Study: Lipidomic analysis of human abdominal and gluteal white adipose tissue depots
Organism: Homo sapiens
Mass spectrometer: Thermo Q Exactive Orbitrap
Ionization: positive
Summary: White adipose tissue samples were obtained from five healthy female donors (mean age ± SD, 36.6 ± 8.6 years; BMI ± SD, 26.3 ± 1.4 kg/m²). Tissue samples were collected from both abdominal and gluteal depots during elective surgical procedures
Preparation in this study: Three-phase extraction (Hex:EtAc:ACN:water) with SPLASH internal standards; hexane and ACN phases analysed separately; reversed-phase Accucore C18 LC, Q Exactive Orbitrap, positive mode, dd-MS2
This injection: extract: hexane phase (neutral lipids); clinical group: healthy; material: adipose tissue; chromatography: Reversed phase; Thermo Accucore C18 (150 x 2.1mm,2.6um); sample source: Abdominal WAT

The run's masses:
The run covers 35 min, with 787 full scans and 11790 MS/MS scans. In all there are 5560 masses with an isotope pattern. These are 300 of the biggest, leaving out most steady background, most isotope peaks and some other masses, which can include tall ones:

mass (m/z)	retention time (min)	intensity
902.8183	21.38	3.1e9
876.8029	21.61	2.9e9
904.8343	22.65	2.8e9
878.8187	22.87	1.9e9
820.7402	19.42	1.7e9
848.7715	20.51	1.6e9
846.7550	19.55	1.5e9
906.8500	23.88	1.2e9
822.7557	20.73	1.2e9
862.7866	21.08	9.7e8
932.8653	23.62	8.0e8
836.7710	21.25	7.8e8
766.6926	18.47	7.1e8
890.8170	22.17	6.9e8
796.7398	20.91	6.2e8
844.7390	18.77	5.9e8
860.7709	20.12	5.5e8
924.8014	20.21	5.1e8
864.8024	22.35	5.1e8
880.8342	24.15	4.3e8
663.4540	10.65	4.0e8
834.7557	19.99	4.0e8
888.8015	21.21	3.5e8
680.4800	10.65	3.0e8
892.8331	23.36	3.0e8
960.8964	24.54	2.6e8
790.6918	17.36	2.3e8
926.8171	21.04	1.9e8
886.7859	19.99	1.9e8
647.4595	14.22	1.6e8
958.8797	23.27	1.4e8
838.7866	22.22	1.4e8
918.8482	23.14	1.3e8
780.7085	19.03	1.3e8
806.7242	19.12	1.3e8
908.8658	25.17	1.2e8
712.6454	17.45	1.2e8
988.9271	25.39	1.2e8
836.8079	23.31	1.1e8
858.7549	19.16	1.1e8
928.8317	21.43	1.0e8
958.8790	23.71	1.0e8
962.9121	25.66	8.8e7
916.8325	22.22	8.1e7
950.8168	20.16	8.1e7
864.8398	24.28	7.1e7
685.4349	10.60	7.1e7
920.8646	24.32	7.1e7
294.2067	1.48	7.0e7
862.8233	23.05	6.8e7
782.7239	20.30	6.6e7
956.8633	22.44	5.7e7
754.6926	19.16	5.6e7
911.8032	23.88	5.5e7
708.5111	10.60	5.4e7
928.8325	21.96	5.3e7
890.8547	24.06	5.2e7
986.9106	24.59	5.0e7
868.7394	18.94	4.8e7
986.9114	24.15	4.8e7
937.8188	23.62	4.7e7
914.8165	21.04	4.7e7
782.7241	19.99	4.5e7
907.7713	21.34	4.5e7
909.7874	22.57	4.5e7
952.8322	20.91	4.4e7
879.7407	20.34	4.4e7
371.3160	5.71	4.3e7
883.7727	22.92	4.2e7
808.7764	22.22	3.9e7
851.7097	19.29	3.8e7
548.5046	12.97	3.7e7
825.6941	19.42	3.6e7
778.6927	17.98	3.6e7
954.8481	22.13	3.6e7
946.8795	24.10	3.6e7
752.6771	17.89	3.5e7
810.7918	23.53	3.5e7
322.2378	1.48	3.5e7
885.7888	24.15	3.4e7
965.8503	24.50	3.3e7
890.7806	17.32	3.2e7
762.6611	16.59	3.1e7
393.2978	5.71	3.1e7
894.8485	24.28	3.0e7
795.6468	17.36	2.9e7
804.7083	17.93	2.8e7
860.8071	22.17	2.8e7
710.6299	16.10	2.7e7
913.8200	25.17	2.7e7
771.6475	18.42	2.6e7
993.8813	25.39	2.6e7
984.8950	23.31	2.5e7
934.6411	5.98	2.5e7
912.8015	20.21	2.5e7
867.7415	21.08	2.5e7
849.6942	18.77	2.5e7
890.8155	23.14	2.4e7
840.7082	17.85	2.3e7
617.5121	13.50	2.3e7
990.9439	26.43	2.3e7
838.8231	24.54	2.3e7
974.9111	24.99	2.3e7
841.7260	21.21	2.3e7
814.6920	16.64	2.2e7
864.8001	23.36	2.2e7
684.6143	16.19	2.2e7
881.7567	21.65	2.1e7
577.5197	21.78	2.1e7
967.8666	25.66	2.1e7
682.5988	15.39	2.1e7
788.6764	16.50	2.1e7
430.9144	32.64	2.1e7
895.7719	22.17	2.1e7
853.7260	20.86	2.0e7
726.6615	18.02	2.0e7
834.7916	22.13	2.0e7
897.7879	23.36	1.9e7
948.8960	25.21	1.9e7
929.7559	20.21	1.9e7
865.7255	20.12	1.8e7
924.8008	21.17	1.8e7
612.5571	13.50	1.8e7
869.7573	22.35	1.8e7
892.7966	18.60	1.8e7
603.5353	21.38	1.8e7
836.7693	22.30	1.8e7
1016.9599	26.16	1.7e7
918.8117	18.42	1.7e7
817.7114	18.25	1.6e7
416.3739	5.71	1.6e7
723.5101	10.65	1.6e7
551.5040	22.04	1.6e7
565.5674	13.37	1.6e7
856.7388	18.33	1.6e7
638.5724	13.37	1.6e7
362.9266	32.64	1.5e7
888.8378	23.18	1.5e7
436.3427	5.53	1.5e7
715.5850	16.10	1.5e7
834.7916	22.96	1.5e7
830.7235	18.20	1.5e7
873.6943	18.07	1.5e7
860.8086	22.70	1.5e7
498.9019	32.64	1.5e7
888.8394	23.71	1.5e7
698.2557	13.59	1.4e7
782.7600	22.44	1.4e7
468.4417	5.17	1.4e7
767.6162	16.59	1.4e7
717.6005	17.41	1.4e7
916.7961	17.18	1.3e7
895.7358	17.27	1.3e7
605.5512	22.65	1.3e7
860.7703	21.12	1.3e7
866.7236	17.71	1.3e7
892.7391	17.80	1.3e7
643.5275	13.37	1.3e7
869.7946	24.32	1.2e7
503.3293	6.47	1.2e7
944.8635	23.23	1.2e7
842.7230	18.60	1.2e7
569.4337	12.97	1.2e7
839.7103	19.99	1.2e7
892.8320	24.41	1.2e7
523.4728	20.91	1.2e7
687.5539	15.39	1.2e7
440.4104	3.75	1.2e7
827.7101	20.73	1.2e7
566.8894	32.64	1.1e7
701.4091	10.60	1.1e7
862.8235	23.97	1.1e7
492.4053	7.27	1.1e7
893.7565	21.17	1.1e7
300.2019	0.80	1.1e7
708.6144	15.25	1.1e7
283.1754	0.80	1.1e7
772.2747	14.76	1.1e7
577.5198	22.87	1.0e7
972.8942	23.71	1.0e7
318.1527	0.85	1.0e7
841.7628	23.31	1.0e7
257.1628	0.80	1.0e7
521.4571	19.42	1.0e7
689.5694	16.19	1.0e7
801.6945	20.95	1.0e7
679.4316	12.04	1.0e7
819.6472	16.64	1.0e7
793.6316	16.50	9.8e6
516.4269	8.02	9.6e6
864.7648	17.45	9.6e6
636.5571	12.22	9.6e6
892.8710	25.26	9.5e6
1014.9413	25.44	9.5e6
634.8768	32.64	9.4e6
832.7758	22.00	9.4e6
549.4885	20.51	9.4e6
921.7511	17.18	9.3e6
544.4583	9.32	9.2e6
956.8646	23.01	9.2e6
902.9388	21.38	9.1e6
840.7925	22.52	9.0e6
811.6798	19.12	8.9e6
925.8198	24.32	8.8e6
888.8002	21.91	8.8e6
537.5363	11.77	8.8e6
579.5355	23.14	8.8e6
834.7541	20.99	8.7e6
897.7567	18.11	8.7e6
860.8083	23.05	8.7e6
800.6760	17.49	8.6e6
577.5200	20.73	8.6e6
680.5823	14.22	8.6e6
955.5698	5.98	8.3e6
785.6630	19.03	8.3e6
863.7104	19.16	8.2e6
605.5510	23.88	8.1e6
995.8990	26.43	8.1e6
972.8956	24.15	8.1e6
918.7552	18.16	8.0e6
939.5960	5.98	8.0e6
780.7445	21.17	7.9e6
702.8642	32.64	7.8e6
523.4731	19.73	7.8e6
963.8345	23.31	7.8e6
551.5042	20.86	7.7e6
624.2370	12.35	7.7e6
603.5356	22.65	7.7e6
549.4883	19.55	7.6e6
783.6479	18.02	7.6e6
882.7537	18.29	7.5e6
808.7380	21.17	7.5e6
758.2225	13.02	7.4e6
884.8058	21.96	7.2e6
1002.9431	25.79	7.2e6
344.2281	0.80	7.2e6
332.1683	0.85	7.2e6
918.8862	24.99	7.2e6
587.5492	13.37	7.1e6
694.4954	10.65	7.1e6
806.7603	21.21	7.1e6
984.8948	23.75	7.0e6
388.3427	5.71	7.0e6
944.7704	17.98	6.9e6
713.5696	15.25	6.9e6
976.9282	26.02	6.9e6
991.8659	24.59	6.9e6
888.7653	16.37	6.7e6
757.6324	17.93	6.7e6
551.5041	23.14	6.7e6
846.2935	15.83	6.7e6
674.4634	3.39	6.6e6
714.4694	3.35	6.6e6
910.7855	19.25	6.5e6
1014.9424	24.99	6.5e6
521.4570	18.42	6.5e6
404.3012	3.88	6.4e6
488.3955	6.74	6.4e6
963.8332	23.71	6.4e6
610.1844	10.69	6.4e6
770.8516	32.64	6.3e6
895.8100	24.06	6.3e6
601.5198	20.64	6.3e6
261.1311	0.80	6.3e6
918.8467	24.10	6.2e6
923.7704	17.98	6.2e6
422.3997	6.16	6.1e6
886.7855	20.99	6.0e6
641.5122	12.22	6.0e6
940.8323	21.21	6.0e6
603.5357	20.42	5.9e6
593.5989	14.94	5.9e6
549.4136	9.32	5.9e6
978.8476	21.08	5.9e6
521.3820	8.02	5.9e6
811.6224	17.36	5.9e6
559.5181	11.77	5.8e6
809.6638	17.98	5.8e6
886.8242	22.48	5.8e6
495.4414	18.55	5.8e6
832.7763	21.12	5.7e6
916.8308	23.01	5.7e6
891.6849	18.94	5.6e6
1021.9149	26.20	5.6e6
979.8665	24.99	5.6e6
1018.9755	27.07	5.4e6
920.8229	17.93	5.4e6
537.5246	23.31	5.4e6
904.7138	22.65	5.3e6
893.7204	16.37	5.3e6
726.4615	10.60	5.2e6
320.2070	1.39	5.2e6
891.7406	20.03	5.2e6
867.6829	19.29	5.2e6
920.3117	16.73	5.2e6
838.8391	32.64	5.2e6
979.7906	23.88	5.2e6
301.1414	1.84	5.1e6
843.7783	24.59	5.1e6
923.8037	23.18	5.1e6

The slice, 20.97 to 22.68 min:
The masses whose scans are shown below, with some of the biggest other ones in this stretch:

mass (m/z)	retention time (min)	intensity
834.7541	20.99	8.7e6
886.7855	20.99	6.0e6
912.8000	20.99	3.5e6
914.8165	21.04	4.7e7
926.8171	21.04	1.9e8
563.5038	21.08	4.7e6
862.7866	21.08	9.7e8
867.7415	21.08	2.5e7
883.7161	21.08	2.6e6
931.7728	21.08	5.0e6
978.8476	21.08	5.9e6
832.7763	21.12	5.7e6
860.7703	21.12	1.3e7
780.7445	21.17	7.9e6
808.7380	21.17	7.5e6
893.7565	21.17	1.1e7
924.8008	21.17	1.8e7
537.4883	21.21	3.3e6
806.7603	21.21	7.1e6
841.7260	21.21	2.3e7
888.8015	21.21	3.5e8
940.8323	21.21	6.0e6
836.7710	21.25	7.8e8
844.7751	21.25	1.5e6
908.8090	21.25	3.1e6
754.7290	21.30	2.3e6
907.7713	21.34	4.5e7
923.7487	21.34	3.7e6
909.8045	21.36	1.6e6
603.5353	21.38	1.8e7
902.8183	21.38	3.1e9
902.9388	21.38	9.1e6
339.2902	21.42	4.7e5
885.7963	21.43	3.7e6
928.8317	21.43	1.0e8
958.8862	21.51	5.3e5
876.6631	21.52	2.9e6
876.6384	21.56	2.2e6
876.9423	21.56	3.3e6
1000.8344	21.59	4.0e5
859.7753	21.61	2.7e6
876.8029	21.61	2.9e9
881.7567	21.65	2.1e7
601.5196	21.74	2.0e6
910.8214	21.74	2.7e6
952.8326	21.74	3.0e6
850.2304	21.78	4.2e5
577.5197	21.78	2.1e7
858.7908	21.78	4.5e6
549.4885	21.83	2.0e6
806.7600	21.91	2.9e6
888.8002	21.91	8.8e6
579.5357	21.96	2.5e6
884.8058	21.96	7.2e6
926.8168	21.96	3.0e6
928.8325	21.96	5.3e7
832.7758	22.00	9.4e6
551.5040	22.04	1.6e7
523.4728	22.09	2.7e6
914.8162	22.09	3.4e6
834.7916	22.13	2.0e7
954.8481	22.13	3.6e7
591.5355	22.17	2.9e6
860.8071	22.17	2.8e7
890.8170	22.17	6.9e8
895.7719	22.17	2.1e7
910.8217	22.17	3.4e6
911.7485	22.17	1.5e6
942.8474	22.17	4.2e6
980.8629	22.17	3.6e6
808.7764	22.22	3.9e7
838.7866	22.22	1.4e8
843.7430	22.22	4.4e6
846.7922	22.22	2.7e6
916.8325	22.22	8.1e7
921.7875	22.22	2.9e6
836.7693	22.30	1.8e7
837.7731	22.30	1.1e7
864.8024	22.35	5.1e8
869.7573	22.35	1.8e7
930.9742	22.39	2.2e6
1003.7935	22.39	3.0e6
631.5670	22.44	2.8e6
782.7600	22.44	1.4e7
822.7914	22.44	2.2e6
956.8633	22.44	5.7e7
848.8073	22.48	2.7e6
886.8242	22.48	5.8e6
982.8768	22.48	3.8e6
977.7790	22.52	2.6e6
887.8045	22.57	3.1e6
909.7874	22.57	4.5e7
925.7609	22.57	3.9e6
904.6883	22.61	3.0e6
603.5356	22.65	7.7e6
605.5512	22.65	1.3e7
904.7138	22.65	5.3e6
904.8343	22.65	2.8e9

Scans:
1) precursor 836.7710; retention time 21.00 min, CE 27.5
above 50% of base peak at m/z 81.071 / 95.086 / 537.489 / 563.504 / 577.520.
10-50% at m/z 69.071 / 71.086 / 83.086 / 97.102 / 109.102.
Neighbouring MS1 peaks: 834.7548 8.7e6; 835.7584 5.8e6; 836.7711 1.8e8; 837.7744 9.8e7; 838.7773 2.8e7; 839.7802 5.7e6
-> Level 3: TG 49:1 | C52H98O6 | [M+NH4]+.
Fragment ions: 577.520 C37H69O4+; 563.504 C36H67O4+; 537.489 C34H65O4+; 109.102 C8H13+; 97.102 C7H13+; 95.086 C7H11+; 83.086 C6H11+; 81.071 C6H9+; 71.086 C5H11+; 69.071 C5H9+

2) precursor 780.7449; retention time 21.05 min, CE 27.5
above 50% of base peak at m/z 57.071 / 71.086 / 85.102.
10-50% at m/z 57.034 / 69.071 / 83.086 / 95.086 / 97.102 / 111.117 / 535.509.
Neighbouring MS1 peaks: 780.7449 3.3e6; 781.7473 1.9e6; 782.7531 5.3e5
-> C49H98NO5+; most likely C49H94O5 as [M+NH4]+. No structure assigned. Likely class: Glycerolipids.
Fragment ions: 535.509 C35H67O3+; 111.117 C8H15+; 97.102 C7H13+; 95.086 C7H11+; 85.102 C6H13+; 83.086 C6H11+; 71.086 C5H11+; 69.071 C5H9+; 57.071 C4H9+; 57.034 C3H5O+

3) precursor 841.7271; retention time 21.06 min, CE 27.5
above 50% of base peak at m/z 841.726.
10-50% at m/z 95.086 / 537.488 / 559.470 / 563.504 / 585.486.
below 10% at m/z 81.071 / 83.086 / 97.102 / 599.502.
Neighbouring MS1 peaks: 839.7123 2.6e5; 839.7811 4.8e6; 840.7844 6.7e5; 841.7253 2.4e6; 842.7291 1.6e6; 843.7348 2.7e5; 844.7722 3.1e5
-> Elutes with scan 1, and the two masses fit one molecule, C52H98O6, as [M+NH4]+ there and [M+Na]+ here. The ion is then C52H98NaO6+.
Fragment ions: 841.726 precursor; 599.502 C37H68NaO4+; 585.486 C36H66NaO4+; 559.470 C34H64NaO4+; 97.102 C7H13+; 95.086 C7H11+; 83.086 C6H11+; 81.071 C6H9+

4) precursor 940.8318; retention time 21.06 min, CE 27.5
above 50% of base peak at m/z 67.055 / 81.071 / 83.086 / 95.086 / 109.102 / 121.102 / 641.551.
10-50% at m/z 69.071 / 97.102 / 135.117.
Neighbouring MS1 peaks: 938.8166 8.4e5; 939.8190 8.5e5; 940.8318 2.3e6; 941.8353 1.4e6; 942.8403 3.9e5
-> Level 3: TG 57:5 | C60H106O6 | [M+NH4]+.
Fragment ions: 641.551 C42H73O4+; 109.102 C8H13+; 97.102 C7H13+; 95.086 C7H11+; 83.086 C6H11+; 81.071 C6H9+; 69.071 C5H9+; 67.055 C5H7+

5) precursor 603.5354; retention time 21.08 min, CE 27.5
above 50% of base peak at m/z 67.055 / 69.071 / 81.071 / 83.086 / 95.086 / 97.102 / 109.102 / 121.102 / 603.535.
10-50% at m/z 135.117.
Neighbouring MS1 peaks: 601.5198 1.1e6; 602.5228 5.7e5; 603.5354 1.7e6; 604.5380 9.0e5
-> Composition C39H71O4+; not identified further. Likely class: Glycerolipids.
Fragment ions: 603.535 precursor; 109.102 C8H13+; 97.102 C7H13+; 95.086 C7H11+; 83.086 C6H11+; 81.071 C6H9+; 69.071 C5H9+; 67.055 C5H7+

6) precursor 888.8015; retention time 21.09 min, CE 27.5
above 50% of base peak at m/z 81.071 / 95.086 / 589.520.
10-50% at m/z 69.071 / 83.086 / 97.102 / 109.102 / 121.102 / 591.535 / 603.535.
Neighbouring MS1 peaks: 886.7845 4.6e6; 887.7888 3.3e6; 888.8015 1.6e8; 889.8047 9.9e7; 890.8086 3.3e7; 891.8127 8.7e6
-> [M+NH4]+ of TG 53:3, C56H102O6 (rule-based lipid annotation).
Fragment ions: 603.535 C39H71O4+; 591.535 C38H71O4+; 589.520 C38H69O4+; 109.102 C8H13+; 97.102 C7H13+; 95.086 C7H11+; 83.086 C6H11+; 81.071 C6H9+; 69.071 C5H9+

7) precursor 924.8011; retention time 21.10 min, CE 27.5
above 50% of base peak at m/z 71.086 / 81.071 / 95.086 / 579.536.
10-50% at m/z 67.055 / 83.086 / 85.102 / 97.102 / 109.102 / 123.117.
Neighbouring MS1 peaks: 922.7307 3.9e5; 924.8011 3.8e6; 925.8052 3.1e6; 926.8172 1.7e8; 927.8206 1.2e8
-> Lipid: TG 56:6 (C59H102O6, [M+NH4]+).
Fragment ions: 579.536 C37H71O4+; 123.117 C9H15+; 109.102 C8H13+; 97.102 C7H13+; 95.086 C7H11+; 85.102 C6H13+; 83.086 C6H11+; 81.071 C6H9+; 71.086 C5H11+; 67.055 C5H7+

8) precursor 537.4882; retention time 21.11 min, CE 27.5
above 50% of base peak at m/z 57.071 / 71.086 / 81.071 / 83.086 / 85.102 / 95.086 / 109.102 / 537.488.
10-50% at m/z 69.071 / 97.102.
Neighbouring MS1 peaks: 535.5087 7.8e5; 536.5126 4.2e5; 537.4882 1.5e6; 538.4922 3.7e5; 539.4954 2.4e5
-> Elutes with scan 1, whose fragments include this mass, so it may be a piece formed before the scan. Without that clue: Ion formula probably C34H65O4+.
Fragment ions: 537.488 precursor; 109.102 C8H13+; 97.102 C7H13+; 95.086 C7H11+; 85.102 C6H13+; 83.086 C6H11+; 81.071 C6H9+; 71.086 C5H11+; 69.071 C5H9+; 57.071 C4H9+

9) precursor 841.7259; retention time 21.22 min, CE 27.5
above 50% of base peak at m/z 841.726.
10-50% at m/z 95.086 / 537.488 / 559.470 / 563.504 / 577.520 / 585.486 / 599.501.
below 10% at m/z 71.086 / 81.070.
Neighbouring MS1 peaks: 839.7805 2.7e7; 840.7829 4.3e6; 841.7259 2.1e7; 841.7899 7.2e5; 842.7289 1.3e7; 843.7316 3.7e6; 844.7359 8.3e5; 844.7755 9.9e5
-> This mass peaks at the same time as that of scan 1, and the two masses fit one molecule, C52H98O6, as [M+NH4]+ there and [M+Na]+ here. The ion is then C52H98NaO6+.
Fragment ions: 841.726 precursor; 599.501 C37H68NaO4+; 585.486 C36H66NaO4+; 559.470 C34H64NaO4+; 95.086 C7H11+; 81.070 C6H9+; 71.086 C5H11+

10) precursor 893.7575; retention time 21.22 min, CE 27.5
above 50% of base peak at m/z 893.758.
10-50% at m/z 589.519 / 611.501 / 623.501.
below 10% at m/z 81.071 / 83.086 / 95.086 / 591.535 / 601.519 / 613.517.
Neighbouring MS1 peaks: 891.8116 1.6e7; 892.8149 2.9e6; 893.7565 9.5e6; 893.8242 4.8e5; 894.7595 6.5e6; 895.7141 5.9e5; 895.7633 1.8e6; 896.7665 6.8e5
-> Appears at about the same time as scan 6, and together they fit one molecule, C56H102O6, as [M+NH4]+ there and [M+Na]+ here. So this ion is probably C56H102NaO6+.
Fragment ions: 893.758 precursor; 611.501 C38H68NaO4+; 601.519 C37H70NaO4+; 95.086 C7H11+; 83.086 C6H11+; 81.071 C6H9+

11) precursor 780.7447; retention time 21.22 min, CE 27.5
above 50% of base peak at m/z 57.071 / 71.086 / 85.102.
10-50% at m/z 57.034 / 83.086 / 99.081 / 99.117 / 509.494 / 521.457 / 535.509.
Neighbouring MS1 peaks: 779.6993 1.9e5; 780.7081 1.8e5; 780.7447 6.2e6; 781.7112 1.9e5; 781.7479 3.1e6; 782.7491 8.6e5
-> C49H98NO5+; most likely C49H94O5 as [M+NH4]+. No structure assigned.
Fragment ions: 535.509 C35H67O3+; 509.494 C33H65O3+; 99.117 C7H15+; 99.081 C6H11O+; 85.102 C6H13+; 83.086 C6H11+; 71.086 C5H11+; 57.071 C4H9+; 57.034 C3H5O+

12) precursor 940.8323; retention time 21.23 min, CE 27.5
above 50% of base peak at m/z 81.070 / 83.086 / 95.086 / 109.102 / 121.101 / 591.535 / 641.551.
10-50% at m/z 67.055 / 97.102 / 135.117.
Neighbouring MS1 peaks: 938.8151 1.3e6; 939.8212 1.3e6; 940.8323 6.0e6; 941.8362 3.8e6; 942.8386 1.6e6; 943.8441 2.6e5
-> [M+NH4]+ of TG 57:5, C60H106O6 (rule-based lipid annotation).
Fragment ions: 641.551 C42H73O4+; 591.535 C38H71O4+; 109.102 C8H13+; 97.102 C7H13+; 95.086 C7H11+; 83.086 C6H11+; 81.070 C6H9+; 67.055 C5H7+

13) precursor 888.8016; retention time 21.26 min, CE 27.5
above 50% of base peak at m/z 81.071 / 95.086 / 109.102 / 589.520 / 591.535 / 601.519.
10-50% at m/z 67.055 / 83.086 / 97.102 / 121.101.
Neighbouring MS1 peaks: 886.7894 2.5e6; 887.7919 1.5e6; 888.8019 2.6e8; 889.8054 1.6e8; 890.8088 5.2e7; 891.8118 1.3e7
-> triacylglycerol; TG 53:3; C56H102O6; [M+NH4]+.
Fragment ions: 601.519 C39H69O4+; 591.535 C38H71O4+; 589.520 C38H69O4+; 109.102 C8H13+; 97.102 C7H13+; 95.086 C7H11+; 83.086 C6H11+; 81.071 C6H9+; 67.055 C5H7+

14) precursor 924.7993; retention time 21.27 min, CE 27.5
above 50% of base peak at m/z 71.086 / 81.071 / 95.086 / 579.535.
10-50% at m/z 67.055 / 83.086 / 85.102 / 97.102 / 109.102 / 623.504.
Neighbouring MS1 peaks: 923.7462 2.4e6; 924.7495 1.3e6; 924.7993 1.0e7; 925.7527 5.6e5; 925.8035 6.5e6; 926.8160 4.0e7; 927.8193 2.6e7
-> C59H106NO6+; most likely C59H102O6 as [M+NH4]+. No structure assigned. Likely class: Glycerolipids.
Fragment ions: 623.504 C41H67O4+; 579.535 C37H71O4+; 109.102 C8H13+; 97.102 C7H13+; 95.086 C7H11+; 85.102 C6H13+; 83.086 C6H11+; 81.071 C6H9+; 71.086 C5H11+; 67.055 C5H7+

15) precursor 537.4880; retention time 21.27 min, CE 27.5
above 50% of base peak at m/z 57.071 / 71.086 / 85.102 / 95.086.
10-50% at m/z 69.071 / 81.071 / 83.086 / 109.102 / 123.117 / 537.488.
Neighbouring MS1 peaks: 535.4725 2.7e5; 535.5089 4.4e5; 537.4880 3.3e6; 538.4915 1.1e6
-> This mass peaks at the same time as that of scan 1, whose fragments include this mass, so it may be a piece broken off in the ion source. Going by this scan only: Ion formula probably C34H65O4+.
Fragment ions: 537.488 precursor; 123.117 C9H15+; 109.102 C8H13+; 95.086 C7H11+; 85.102 C6H13+; 83.086 C6H11+; 81.071 C6H9+; 71.086 C5H11+; 69.071 C5H9+; 57.071 C4H9+

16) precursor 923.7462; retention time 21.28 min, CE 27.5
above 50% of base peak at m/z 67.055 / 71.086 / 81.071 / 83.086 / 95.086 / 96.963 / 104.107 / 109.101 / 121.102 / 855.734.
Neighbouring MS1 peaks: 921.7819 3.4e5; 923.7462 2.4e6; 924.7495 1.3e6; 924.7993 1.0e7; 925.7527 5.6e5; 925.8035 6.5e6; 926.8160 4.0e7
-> Ion formula probably C57H104KO6+.
Fragment ions: 109.101 C8H13+; 95.086 C7H11+; 83.086 C6H11+; 81.071 C6H9+; 71.086 C5H11+; 67.055 C5H7+

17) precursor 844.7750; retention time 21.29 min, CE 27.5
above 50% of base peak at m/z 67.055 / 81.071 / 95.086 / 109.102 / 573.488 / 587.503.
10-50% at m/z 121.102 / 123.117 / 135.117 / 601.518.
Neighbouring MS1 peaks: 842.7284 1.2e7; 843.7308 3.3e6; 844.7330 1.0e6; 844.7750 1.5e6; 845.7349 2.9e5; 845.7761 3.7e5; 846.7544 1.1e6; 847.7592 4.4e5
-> Ion formula probably C54H102NO5+. Another ion of the same compound would help confirm this.
Fragment ions: 573.488 C37H65O4+; 123.117 C9H15+; 109.102 C8H13+; 95.086 C7H11+; 81.071 C6H9+; 67.055 C5H7+

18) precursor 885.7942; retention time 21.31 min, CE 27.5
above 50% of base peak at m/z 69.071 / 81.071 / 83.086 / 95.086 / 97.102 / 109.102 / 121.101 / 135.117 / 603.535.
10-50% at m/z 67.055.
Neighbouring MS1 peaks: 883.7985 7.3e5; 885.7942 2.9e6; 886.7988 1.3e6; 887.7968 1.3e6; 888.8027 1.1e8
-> C57H105O6+; most likely C57H104O6 as [M+H]+. No structure assigned. Likely class: Glycerolipids.
Fragment ions: 603.535 C39H71O4+; 109.102 C8H13+; 97.102 C7H13+; 95.086 C7H11+; 83.086 C6H11+; 81.071 C6H9+; 69.071 C5H9+; 67.055 C5H7+

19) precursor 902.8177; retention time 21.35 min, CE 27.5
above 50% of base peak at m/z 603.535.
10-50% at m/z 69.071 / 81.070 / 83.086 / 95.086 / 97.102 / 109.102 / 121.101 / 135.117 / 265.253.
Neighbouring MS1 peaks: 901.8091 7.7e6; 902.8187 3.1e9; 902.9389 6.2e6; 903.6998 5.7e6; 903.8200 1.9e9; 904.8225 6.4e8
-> Appears at about the same time as scan 16, and together they fit one molecule, C57H104O6, as [M+K]+ there and [M+NH4]+ here. triacylglycerol; TG 54:3; C57H104O6; [M+NH4]+.
Fragment ions: 603.535 C39H71O4+; 109.102 C8H13+; 97.102 C7H13+; 95.086 C7H11+; 83.086 C6H11+; 81.070 C6H9+; 69.071 C5H9+

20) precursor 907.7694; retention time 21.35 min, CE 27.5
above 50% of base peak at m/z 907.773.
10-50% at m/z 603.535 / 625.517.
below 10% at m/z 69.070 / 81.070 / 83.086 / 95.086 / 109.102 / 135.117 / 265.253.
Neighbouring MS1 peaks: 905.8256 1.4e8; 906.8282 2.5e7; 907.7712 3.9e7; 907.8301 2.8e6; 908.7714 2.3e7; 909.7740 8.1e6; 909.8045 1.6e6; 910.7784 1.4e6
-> Appears at about the same time as scan 19, and the two masses fit one molecule, C57H104O6, as [M+NH4]+ there and [M+Na]+ here. C57H104O6, [M+Na]+: TG 54:3 or an isomer (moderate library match). (triacylglycerol).
Fragment ions: 907.773 precursor; 625.517 C39H70NaO4+; 265.253 C18H33O+; 109.102 C8H13+; 95.086 C7H11+; 83.086 C6H11+; 81.070 C6H9+; 69.070 C5H9+

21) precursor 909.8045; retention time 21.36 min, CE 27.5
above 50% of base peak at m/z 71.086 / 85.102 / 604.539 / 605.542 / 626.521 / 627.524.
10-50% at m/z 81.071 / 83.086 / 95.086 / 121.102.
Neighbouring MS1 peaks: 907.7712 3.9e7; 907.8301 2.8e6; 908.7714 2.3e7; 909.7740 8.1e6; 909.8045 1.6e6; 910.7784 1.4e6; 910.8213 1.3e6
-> Fragments with one fitting formula: 95.086 C7H11+, 85.102 C6H13+, 83.086 C6H11+, 81.071 C6H9+, 71.086 C5H11+. The spectrum may be mixed.

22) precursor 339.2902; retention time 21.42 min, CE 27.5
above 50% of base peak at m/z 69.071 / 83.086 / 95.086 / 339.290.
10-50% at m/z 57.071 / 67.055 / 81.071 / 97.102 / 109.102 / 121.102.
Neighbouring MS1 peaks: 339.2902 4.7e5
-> Composition C21H39O3+; not identified further. Likely class: Glycerolipids. Possibly formed in the source.
Fragment ions: 339.290 precursor; 109.102 C8H13+; 97.102 C7H13+; 95.086 C7H11+; 83.086 C6H11+; 81.071 C6H9+; 69.071 C5H9+; 67.055 C5H7+; 57.071 C4H9+

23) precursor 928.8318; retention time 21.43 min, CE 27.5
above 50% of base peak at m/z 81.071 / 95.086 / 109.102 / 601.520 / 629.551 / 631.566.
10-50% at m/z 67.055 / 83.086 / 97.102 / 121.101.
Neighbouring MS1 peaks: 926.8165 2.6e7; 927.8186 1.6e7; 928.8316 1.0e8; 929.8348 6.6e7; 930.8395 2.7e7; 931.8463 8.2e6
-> [M+NH4]+ of TG 56:4, C59H106O6 (rule-based lipid annotation).
Fragment ions: 631.566 C41H75O4+; 629.551 C41H73O4+; 601.520 C39H69O4+; 109.102 C8H13+; 97.102 C7H13+; 95.086 C7H11+; 83.086 C6H11+; 81.071 C6H9+; 67.055 C5H7+

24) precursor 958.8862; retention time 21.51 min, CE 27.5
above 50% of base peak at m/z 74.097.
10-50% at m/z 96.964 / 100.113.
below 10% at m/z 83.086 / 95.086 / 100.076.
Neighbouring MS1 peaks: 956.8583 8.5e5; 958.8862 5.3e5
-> Fragments with one fitting formula: 100.113 C6H14N+, 100.076 C5H10NO+, 95.086 C7H11+, 83.086 C6H11+, 74.097 C4H12N+.

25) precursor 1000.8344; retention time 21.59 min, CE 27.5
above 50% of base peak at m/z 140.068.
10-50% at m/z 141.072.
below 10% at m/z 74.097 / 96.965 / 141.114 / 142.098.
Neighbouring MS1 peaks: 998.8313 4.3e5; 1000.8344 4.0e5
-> Ion formula probably C65H110NO6+. Some main peaks are unassigned, so the spectrum may be mixed.

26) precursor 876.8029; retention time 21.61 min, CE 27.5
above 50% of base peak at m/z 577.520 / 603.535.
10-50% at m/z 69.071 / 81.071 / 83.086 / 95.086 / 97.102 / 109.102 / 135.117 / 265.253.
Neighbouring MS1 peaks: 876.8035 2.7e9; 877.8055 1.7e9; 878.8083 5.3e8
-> triacylglycerol; TG 52:2; C55H102O6; [M+NH4]+.
Fragment ions: 603.535 C39H71O4+; 577.520 C37H69O4+; 265.253 C18H33O+; 109.102 C8H13+; 97.102 C7H13+; 95.086 C7H11+; 83.086 C6H11+; 81.071 C6H9+; 69.071 C5H9+

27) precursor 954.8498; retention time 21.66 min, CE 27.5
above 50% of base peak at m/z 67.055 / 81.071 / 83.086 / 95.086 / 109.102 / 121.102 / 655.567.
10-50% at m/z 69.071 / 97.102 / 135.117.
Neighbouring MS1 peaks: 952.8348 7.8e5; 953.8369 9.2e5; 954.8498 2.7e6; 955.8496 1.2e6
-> Lipid: TG 58:5 (C61H108O6, [M+NH4]+).
Fragment ions: 655.567 C43H75O4+; 109.102 C8H13+; 97.102 C7H13+; 95.086 C7H11+; 83.086 C6H11+; 81.071 C6H9+; 69.071 C5H9+; 67.055 C5H7+

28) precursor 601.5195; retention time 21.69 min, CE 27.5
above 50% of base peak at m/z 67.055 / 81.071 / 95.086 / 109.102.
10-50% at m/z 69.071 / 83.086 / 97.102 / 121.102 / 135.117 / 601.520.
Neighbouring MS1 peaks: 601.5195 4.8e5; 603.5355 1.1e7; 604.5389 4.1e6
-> Composition C39H69O4+; not identified further. Likely class: Glycerolipids.
Fragment ions: 601.520 precursor; 109.102 C8H13+; 97.102 C7H13+; 95.086 C7H11+; 83.086 C6H11+; 81.071 C6H9+; 69.071 C5H9+; 67.055 C5H7+

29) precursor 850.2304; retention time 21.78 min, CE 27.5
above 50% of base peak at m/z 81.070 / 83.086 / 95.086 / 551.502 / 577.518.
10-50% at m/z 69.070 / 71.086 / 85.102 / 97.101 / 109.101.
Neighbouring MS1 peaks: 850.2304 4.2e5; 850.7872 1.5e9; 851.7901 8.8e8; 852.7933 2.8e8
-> Fragments with one fitting formula: 109.101 C8H13+, 97.101 C7H13+, 95.086 C7H11+, 85.102 C6H13+, 83.086 C6H11+, 81.070 C6H9+, 71.086 C5H11+, 69.070 C5H9+. The spectrum may be mixed.

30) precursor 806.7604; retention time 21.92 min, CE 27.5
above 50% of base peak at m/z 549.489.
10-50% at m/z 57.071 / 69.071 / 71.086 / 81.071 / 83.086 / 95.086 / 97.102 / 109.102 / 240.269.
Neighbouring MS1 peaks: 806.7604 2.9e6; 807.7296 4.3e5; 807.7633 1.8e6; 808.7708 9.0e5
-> C51H100NO5+; most likely C51H96O5 as [M+NH4]+. No structure assigned. Likely class: Glycerolipids.
Fragment ions: 549.489 C35H65O4+; 240.269 C16H34N+; 109.102 C8H13+; 97.102 C7H13+; 95.086 C7H11+; 83.086 C6H11+; 81.071 C6H9+; 71.086 C5H11+; 69.071 C5H9+; 57.071 C4H9+

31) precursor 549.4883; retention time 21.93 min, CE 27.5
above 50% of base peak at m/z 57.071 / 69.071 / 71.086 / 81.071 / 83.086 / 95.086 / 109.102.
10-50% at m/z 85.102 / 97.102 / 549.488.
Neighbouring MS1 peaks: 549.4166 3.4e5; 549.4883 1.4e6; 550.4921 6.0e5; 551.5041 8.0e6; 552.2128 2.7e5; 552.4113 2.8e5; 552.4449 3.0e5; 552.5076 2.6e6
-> Appears at about the same time as scan 30, whose fragments include this mass, so it may be a piece broken off in the ion source. Without that clue: Composition C35H65O4+; not identified further. Likely class: Glycerolipids.
Fragment ions: 549.488 precursor; 109.102 C8H13+; 97.102 C7H13+; 95.086 C7H11+; 85.102 C6H13+; 83.086 C6H11+; 81.071 C6H9+; 71.086 C5H11+; 69.071 C5H9+; 57.071 C4H9+

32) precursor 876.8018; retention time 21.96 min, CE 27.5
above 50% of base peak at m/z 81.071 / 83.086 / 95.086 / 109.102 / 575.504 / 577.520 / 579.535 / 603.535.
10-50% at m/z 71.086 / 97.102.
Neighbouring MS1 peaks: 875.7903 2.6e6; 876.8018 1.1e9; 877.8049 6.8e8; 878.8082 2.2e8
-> triacylglycerol; TG 52:2; C55H102O6; [M+NH4]+. Sum composition; the individual chains are not resolved.
Fragment ions: 603.535 C39H71O4+; 579.535 C37H71O4+; 577.520 C37H69O4+; 575.504 C37H67O4+; 109.102 C8H13+; 97.102 C7H13+; 95.086 C7H11+; 83.086 C6H11+; 81.071 C6H9+; 71.086 C5H11+

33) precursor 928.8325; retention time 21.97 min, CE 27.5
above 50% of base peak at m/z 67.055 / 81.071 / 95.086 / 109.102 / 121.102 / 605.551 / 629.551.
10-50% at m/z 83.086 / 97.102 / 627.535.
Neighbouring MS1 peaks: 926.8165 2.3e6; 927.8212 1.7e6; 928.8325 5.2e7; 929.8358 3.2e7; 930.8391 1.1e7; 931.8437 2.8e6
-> triacylglycerol; TG 56:4; C59H106O6; [M+NH4]+. Only the total of carbons and double bonds is known.
Fragment ions: 629.551 C41H73O4+; 627.535 C41H71O4+; 605.551 C39H73O4+; 109.102 C8H13+; 97.102 C7H13+; 95.086 C7H11+; 83.086 C6H11+; 81.071 C6H9+; 67.055 C5H7+

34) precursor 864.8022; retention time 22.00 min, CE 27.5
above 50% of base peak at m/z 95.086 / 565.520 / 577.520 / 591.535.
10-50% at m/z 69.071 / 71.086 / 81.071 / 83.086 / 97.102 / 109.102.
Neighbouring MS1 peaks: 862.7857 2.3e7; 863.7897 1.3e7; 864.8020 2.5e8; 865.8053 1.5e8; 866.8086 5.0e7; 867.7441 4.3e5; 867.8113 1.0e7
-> Lipid: TG 51:1 (C54H102O6, [M+NH4]+).
Fragment ions: 591.535 C38H71O4+; 577.520 C37H69O4+; 565.520 C36H69O4+; 109.102 C8H13+; 97.102 C7H13+; 95.086 C7H11+; 83.086 C6H11+; 81.071 C6H9+; 71.086 C5H11+; 69.071 C5H9+

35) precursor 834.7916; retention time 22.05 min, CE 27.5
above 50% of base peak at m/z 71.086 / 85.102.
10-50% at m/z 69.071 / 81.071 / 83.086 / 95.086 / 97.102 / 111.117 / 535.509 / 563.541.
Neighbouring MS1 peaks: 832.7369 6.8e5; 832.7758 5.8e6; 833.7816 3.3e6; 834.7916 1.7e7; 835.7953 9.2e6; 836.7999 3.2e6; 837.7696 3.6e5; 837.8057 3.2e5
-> C53H104NO5+; most likely C53H100O5 as [M+NH4]+. No structure assigned. Likely class: Glycerolipids.
Fragment ions: 563.541 C37H71O3+; 535.509 C35H67O3+; 111.117 C8H15+; 97.102 C7H13+; 95.086 C7H11+; 85.102 C6H13+; 83.086 C6H11+; 81.071 C6H9+; 71.086 C5H11+; 69.071 C5H9+

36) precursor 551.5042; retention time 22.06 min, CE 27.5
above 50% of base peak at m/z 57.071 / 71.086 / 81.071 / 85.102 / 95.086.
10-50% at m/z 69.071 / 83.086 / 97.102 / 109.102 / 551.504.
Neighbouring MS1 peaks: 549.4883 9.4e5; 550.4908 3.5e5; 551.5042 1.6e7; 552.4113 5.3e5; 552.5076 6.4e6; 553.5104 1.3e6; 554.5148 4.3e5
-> Composition C35H67O4+; not identified further. Likely class: Glycerolipids.
Fragment ions: 551.504 precursor; 109.102 C8H13+; 97.102 C7H13+; 95.086 C7H11+; 85.102 C6H13+; 83.086 C6H11+; 81.071 C6H9+; 71.086 C5H11+; 69.071 C5H9+; 57.071 C4H9+

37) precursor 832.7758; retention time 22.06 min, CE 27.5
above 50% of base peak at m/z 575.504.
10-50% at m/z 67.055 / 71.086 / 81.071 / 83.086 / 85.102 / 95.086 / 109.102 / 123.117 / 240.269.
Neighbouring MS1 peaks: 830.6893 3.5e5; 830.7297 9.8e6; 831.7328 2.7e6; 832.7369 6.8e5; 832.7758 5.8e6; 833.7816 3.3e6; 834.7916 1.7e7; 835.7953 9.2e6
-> Ion formula probably C53H102NO5+.
Fragment ions: 575.504 C37H67O4+; 240.269 C16H34N+; 123.117 C9H15+; 109.102 C8H13+; 95.086 C7H11+; 85.102 C6H13+; 83.086 C6H11+; 81.071 C6H9+; 71.086 C5H11+; 67.055 C5H7+

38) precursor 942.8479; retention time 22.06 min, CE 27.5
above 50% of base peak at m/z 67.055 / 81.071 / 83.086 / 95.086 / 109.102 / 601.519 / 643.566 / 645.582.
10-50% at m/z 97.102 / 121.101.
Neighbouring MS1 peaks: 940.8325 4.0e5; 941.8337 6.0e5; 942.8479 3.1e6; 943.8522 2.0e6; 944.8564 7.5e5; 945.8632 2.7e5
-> [M+NH4]+ of TG 57:4, C60H108O6 (rule-based lipid annotation).
Fragment ions: 645.582 C42H77O4+; 643.566 C42H75O4+; 601.519 C39H69O4+; 109.102 C8H13+; 97.102 C7H13+; 95.086 C7H11+; 83.086 C6H11+; 81.071 C6H9+; 67.055 C5H7+

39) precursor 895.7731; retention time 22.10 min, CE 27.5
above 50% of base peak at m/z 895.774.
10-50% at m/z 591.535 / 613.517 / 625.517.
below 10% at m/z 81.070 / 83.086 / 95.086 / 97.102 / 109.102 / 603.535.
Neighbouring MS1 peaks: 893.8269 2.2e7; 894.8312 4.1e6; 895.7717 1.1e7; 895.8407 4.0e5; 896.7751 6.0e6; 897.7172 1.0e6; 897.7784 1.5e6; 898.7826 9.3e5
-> C56H104NaO6+; most likely C56H104O6 as [M+Na]+. No structure assigned. Likely class: Glycerolipids.
Fragment ions: 895.774 precursor; 625.517 C39H70NaO4+; 613.517 C38H70NaO4+; 109.102 C8H13+; 97.102 C7H13+; 95.086 C7H11+; 83.086 C6H11+; 81.070 C6H9+

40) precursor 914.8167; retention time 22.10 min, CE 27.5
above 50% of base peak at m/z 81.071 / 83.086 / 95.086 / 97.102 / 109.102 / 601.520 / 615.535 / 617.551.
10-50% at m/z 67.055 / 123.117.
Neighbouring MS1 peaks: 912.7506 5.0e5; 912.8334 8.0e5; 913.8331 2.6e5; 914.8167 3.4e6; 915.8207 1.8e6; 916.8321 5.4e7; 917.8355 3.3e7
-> Lipid: TG 55:4 (C58H104O6, [M+NH4]+).
Fragment ions: 617.551 C40H73O4+; 615.535 C40H71O4+; 601.520 C39H69O4+; 123.117 C9H15+; 109.102 C8H13+; 97.102 C7H13+; 95.086 C7H11+; 83.086 C6H11+; 81.071 C6H9+; 67.055 C5H7+

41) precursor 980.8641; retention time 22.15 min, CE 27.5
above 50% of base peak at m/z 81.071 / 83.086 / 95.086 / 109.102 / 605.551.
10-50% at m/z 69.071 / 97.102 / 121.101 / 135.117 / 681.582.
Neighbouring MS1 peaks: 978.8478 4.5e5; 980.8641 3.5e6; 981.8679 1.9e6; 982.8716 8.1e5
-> [M+NH4]+ of TG 60:6, C63H110O6 (rule-based lipid annotation).
Fragment ions: 681.582 C45H77O4+; 605.551 C39H73O4+; 109.102 C8H13+; 97.102 C7H13+; 95.086 C7H11+; 83.086 C6H11+; 81.071 C6H9+; 69.071 C5H9+

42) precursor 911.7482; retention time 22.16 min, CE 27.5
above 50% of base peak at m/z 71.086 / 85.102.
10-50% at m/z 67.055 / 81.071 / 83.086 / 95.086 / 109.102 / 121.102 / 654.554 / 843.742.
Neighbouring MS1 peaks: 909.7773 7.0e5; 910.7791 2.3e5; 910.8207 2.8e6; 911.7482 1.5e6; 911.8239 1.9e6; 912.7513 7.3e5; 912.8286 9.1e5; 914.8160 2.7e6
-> Appears at about the same time as scan 39, and together they fit one molecule, C56H104O6, as [M+Na]+ there and [M+K]+ here. So this ion is probably C56H104KO6+.
Fragment ions: 109.102 C8H13+; 95.086 C7H11+; 85.102 C6H13+; 83.086 C6H11+; 81.071 C6H9+; 71.086 C5H11+; 67.055 C5H7+

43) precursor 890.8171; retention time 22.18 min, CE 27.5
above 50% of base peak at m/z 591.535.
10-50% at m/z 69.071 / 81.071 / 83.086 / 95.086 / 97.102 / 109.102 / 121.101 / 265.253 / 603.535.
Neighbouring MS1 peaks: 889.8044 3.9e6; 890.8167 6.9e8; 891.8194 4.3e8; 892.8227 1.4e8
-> Appears at about the same time as scan 39, and together they fit one molecule, C56H104O6, as [M+Na]+ there and [M+NH4]+ here. Lipid: TG 53:2 (C56H104O6, [M+NH4]+).
Fragment ions: 603.535 C39H71O4+; 591.535 C38H71O4+; 265.253 C18H33O+; 109.102 C8H13+; 97.102 C7H13+; 95.086 C7H11+; 83.086 C6H11+; 81.071 C6H9+; 69.071 C5H9+

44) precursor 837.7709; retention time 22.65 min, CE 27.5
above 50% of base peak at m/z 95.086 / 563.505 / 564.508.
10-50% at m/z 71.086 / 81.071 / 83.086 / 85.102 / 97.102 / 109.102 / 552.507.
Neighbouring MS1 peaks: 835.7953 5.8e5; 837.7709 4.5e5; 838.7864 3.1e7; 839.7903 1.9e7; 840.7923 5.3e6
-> Ion formula probably C52H102NO6+. The selected precursor is its M+1 isotope peak.

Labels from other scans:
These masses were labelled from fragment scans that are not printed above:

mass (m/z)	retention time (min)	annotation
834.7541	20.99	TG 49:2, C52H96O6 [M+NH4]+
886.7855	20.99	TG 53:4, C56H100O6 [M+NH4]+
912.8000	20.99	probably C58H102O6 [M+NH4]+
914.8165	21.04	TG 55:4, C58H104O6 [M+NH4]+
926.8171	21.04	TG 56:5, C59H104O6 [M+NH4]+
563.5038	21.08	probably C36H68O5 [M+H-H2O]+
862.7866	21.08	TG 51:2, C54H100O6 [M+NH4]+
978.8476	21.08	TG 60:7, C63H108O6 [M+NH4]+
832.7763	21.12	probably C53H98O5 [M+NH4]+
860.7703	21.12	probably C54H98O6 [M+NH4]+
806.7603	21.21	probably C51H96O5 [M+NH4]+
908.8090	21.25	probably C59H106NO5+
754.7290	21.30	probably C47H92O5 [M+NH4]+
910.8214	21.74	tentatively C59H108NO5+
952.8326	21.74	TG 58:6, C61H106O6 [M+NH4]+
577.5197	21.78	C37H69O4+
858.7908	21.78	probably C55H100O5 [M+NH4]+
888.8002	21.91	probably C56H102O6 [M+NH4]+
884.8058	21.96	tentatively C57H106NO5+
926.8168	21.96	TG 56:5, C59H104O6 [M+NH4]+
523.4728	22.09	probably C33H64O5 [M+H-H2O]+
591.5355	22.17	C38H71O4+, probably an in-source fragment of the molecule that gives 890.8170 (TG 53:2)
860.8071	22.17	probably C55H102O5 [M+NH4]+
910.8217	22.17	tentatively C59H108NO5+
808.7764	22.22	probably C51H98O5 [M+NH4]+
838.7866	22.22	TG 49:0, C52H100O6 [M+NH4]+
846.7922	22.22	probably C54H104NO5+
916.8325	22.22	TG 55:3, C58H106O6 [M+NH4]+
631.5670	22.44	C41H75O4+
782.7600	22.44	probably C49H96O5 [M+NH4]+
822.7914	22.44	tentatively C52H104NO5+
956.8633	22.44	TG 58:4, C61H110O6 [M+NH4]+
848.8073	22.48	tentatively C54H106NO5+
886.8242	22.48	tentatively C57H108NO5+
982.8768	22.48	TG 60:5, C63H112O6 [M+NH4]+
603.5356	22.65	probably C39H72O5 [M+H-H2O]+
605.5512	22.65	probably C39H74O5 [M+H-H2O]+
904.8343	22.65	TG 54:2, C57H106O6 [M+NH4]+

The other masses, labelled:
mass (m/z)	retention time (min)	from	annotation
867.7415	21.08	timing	probably [M+Na]+ of the molecule that gives 862.7866 (TG 51:2)
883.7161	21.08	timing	probably [M+K]+ of the molecule that gives 862.7866 (TG 51:2)
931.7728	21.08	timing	probably [M+Na]+ of the molecule that gives 926.8171 (TG 56:5)
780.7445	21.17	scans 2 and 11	probably C49H94O5 [M+NH4]+
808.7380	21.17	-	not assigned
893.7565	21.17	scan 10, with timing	probably [M+Na]+ of the molecule that gives 888.8015 (TG 53:3)
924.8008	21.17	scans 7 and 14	TG 56:6, C59H102O6 [M+NH4]+
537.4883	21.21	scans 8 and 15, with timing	C34H65O4+, probably an in-source fragment of the molecule that gives 836.7710 (TG 49:1)
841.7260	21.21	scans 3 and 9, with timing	probably [M+Na]+ of the molecule that gives 836.7710 (TG 49:1)
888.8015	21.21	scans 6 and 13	TG 53:3, C56H102O6 [M+NH4]+
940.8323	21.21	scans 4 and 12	TG 57:5, C60H106O6 [M+NH4]+
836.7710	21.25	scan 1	TG 49:1, C52H98O6 [M+NH4]+
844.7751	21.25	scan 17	tentatively C54H102NO5+
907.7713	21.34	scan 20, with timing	probably [M+Na]+ of the molecule that gives 902.8183 (TG 54:3)
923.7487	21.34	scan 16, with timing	probably [M+K]+ of the molecule that gives 902.8183 (TG 54:3)
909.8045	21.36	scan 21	not assigned
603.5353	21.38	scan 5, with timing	C39H71O4+, probably an in-source fragment of the molecule that gives 902.8183 (TG 54:3)
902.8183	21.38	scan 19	TG 54:3, C57H104O6 [M+NH4]+
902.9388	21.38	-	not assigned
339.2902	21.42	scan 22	C21H39O3+
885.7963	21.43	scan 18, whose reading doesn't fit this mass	not assigned
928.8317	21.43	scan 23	TG 56:4, C59H106O6 [M+NH4]+
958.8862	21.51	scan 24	not assigned
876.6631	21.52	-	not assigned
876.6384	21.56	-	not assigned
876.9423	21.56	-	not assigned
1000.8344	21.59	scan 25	tentatively C65H110NO6+ (the spectrum may be mixed)
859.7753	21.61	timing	probably [M+H]+ of the molecule that gives 876.8029 (TG 52:2)
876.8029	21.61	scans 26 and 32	TG 52:2, C55H102O6 [M+NH4]+
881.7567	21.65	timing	probably [M+Na]+ of the molecule that gives 876.8029 (TG 52:2)
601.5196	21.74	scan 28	C39H69O4+
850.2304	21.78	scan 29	not assigned
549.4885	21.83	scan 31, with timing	C35H65O4+, probably an in-source fragment of the molecule that gives 806.7600 (C51H96O5)
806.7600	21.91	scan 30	probably C51H96O5 [M+NH4]+
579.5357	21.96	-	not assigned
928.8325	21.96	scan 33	TG 56:4, C59H106O6 [M+NH4]+
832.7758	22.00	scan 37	tentatively C53H102NO5+
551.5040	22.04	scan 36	C35H67O4+
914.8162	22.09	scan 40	TG 55:4, C58H104O6 [M+NH4]+
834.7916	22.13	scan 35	probably C53H100O5 [M+NH4]+
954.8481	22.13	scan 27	TG 58:5, C61H108O6 [M+NH4]+
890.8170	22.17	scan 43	TG 53:2, C56H104O6 [M+NH4]+
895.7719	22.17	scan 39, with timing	probably [M+Na]+ of the molecule that gives 890.8170 (TG 53:2)
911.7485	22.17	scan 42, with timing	probably [M+K]+ of the molecule that gives 890.8170 (TG 53:2)
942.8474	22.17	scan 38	TG 57:4, C60H108O6 [M+NH4]+
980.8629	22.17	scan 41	TG 60:6, C63H110O6 [M+NH4]+
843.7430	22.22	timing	probably [M+Na]+ of the molecule that gives 838.7866 (TG 49:0)
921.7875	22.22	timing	probably [M+Na]+ of the molecule that gives 916.8325 (TG 55:3)
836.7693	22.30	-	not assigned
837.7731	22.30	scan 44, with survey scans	probably an isotope peak of 836.7693
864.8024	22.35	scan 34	TG 51:1, C54H102O6 [M+NH4]+
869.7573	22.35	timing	probably [M+Na]+ of the molecule that gives 864.8024 (TG 51:1)
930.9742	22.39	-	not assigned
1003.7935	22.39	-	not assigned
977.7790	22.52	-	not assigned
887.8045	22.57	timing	probably [M+H]+ of the molecule that gives 904.8343 (TG 54:2)
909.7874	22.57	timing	probably [M+Na]+ of the molecule that gives 904.8343 (TG 54:2)
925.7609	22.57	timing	probably [M+K]+ of the molecule that gives 904.8343 (TG 54:2)
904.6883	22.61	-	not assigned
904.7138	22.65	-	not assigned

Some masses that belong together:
- At 21.04 min, 2 masses probably come from one molecule, TG 56:5 (C59H104O6): 926.8171 [M+NH4]+ and 931.7728 [M+Na]+.
- At 21.08 min, 3 masses probably come from one molecule, TG 51:2 (C54H100O6): 862.7866 [M+NH4]+, 867.7415 [M+Na]+ and 883.7161 [M+K]+.
- At 21.21 min, 2 masses probably come from one molecule, TG 53:3 (C56H102O6): 888.8015 [M+NH4]+ and 893.7565 [M+Na]+.
- At 21.25 min, 3 masses probably come from one molecule, TG 49:1 (C52H98O6): 836.7710 [M+NH4]+, 841.7260 [M+Na]+ and 537.4883 fragment.
- At 21.38 min, 4 masses probably come from one molecule, TG 54:3 (C57H104O6): 902.8183 [M+NH4]+, 907.7713 [M+Na]+, 923.7487 [M+K]+ and 603.5353 fragment.
- At 21.61 min, 3 masses probably come from one molecule, TG 52:2 (C55H102O6): 876.8029 [M+NH4]+, 859.7753 [M+H]+ and 881.7567 [M+Na]+.
- At 21.91 min, 2 masses probably come from one molecule, C51H96O5: 806.7600 [M+NH4]+ and 549.4885 fragment.
- At 22.17 min, 4 masses probably come from one molecule, TG 53:2 (C56H104O6): 890.8170 [M+NH4]+, 895.7719 [M+Na]+, 911.7485 [M+K]+ and 591.5355 fragment.
- At 22.22 min, 2 masses probably come from one molecule, TG 49:0 (C52H100O6): 838.7866 [M+NH4]+ and 843.7430 [M+Na]+.
- At 22.22 min, 2 masses probably come from one molecule, TG 55:3 (C58H106O6): 916.8325 [M+NH4]+ and 921.7875 [M+Na]+.
- At 22.35 min, 2 masses probably come from one molecule, TG 51:1 (C54H102O6): 864.8024 [M+NH4]+ and 869.7573 [M+Na]+.
- At 22.65 min, 4 masses probably come from one molecule, TG 54:2 (C57H106O6): 904.8343 [M+NH4]+, 887.8045 [M+H]+, 909.7874 [M+Na]+ and 925.7609 [M+K]+.